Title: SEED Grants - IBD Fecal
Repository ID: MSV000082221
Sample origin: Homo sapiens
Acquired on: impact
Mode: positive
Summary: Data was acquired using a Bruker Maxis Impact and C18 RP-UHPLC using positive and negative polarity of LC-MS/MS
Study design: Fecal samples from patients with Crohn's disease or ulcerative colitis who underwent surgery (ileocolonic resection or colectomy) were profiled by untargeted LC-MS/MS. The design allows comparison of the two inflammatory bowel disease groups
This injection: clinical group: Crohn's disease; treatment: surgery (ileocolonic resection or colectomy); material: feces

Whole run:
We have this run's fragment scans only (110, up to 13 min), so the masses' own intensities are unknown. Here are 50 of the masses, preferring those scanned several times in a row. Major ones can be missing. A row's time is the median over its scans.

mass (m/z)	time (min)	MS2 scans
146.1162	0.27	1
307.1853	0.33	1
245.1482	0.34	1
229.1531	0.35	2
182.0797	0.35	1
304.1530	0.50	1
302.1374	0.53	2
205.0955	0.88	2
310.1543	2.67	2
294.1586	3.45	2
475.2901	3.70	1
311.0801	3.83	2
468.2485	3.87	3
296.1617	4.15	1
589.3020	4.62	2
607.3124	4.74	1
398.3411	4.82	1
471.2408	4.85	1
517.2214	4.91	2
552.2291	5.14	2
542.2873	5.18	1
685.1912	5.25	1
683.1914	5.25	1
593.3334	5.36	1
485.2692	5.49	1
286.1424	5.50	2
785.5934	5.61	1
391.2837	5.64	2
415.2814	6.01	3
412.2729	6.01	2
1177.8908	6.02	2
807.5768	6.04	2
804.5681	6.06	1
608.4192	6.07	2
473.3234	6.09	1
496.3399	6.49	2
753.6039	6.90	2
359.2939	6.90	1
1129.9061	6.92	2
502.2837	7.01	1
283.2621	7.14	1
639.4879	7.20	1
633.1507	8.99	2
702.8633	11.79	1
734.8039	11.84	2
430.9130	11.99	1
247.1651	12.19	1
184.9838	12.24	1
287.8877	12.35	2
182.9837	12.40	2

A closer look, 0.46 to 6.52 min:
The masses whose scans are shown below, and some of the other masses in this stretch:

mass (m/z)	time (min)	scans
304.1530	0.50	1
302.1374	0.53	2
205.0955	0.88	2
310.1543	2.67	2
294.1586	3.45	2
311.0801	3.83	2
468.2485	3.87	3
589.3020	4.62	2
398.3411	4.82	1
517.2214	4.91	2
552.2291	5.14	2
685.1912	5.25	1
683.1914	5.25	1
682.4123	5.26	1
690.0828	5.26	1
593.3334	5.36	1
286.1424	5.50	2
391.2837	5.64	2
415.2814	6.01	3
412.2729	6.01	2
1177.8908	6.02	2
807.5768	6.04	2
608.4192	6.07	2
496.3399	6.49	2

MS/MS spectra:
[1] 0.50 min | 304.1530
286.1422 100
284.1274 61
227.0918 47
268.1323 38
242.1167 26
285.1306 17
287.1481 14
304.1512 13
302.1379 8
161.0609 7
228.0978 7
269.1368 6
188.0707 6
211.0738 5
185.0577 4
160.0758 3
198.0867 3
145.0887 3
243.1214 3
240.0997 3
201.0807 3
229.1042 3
Assigned ions: 286.1422 C17H20NO3+, 268.1323 C17H18NO2+, 242.1167 C15H16NO2+. C17H22NO4+; most likely C17H21NO4 as [M+H]+. No structure assigned. Confidence 0.98.
Structure candidates for C17H21NO4 [M+H]+, most likely first:
  Hydromorphinol, CN1CCC23c4c5ccc(O)c4OC2C(O)CCC3(O)C1C5 (0.46)
  nor-6-Oxycodol, COc1ccc2c3c1OC1C(O)CCC4(O)C(C2)NCCC314 (0.09)
  CN1CCC23COc4c(O)ccc(c42)CC1C3(O)CCC=O (0.07)
  Oc1ccc2c3c1OC1C(O)CCC4(O)C(C2)NCCCC314 (0.06)
  other (0.32)

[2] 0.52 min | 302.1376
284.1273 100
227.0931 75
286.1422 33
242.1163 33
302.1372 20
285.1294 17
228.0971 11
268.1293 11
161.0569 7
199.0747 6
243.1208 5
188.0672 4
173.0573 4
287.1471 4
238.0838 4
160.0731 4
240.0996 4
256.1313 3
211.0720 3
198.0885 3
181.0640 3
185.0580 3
The precursor loses H2O (water) to 284.1273. C17H19NO4, [M+H]+: Oxymorphone or an isomer (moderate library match). CN1CCC23c4c5ccc(O)c4OC2C(=O)CCC3(O)C1C5. Belongs to Benzenoids > Phenanthrenes and derivatives.

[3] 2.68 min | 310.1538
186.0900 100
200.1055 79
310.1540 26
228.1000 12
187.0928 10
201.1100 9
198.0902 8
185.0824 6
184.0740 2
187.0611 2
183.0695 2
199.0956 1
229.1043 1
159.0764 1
Fragment formulas: 228.1000 C14H14NO2+, 200.1055 C13H14NO+, 186.0900 C12H12NO+. C18H20N3O2+; most likely C18H19N3O2 as [M+H]+. No structure assigned. Confidence 0.92. Class: Indoles and derivatives.
Structure candidates for C18H19N3O2 [M+H]+, most likely first:
  Cc1nccn1CC1CCc2c(c3cccc(O)c3n2C)C1=O (0.27)
  Cc1nccn1CC1CCc2c(c3ccc(O)cc3n2C)C1=O (0.13)
  Cc1nccn1CC1CCc2c(c3cc(O)ccc3n2C)C1=O (0.10)
  other (0.50)

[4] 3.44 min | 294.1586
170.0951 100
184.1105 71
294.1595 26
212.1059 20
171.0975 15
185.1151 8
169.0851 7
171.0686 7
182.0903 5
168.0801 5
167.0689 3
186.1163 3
Fragments: 212.1059 C14H14NO+, 184.1105 C13H14N+, 170.0951 C12H12N+. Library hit: ondansetron; C18H19N3O; [M+H]+; Cc1nccn1CC1CCc2c(c3ccccc3n2C)C1=O.

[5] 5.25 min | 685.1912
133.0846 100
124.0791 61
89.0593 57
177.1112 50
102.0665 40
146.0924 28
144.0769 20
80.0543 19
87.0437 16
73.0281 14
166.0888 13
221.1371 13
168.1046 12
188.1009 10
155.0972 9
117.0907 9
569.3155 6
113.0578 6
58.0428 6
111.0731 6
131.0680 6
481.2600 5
Low-mass fragments fit 89.0593 C4H9O2+, 87.0437 C4H7O2+, 73.0281 C3H5O2+. Often a marker: 89.0593 (polyethylene glycol unit); isomers are possible. No confident formula. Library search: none.

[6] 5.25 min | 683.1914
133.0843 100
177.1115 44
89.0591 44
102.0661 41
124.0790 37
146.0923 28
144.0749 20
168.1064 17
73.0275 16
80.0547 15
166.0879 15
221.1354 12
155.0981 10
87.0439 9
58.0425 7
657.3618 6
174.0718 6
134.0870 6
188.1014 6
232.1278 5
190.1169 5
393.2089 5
Low-mass fragments fit 89.0591 C4H9O2+, 87.0439 C4H7O2+, 73.0275 C3H5O2+. Often a marker: 89.0591 (polyethylene glycol unit); isomers are possible. No confident formula. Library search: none.

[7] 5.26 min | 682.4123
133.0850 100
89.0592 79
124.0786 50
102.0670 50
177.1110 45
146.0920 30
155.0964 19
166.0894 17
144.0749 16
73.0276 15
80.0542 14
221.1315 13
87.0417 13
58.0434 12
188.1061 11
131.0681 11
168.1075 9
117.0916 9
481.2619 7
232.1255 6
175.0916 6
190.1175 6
Low-mass fragments fit 89.0592 C4H9O2+, 73.0276 C3H5O2+. Often a marker: 89.0592 (polyethylene glycol unit); isomers are possible. No confident formula. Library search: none.

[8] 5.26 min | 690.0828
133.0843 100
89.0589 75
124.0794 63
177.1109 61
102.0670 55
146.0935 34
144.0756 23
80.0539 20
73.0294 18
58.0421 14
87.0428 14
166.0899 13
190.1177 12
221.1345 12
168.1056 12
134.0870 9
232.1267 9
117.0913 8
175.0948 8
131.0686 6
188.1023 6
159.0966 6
Low-mass fragments fit 117.0913 C6H13O2+, 89.0589 C4H9O2+, 87.0428 C4H7O2+. Often a marker: 89.0589 (polyethylene glycol unit); isomers are possible. No confident formula. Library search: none.

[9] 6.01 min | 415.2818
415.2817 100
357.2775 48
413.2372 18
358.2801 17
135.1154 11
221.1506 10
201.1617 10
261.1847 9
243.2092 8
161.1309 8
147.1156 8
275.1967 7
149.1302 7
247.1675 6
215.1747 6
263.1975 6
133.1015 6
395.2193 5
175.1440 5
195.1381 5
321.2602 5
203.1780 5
Assigned product ions: 357.2775 C24H37O2+, 261.1847 C17H25O2+, 201.1617 C15H21+, 135.1154 C10H15+. The ion is C24H40NaO4+. Confidence 1.00. Class: Steroids and steroid derivatives.

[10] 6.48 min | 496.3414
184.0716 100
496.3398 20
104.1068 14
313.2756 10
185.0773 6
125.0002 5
Peaks explained: 184.0716 C5H15NO4P+, 104.1068 C5H14NO+. The ion is C24H51NO7P+. Confidence 0.99. Class: Glycerophospholipids.

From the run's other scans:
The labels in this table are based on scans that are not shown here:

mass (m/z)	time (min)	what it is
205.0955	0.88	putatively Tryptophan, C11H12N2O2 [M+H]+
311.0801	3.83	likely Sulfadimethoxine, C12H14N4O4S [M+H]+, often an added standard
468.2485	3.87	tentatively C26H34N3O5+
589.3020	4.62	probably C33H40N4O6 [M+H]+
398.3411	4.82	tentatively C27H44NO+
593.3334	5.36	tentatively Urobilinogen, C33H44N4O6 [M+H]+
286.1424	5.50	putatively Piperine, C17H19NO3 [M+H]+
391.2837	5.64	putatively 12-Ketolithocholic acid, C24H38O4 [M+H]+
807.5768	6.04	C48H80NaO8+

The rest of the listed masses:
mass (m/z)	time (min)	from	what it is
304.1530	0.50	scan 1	probably C17H21NO4 [M+H]+
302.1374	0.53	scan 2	tentatively Oxymorphone or an isomer, C17H19NO4 [M+H]+
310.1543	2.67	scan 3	probably C18H19N3O2 [M+H]+
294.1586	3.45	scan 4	putatively ondansetron, C18H19N3O [M+H]+
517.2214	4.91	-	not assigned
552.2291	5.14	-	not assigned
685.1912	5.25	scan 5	not assigned
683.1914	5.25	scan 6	not assigned
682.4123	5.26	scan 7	not assigned
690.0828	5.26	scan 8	not assigned
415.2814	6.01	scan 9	C24H40NaO4+
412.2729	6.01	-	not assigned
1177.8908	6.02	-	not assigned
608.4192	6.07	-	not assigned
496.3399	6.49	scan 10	C24H51NO7P+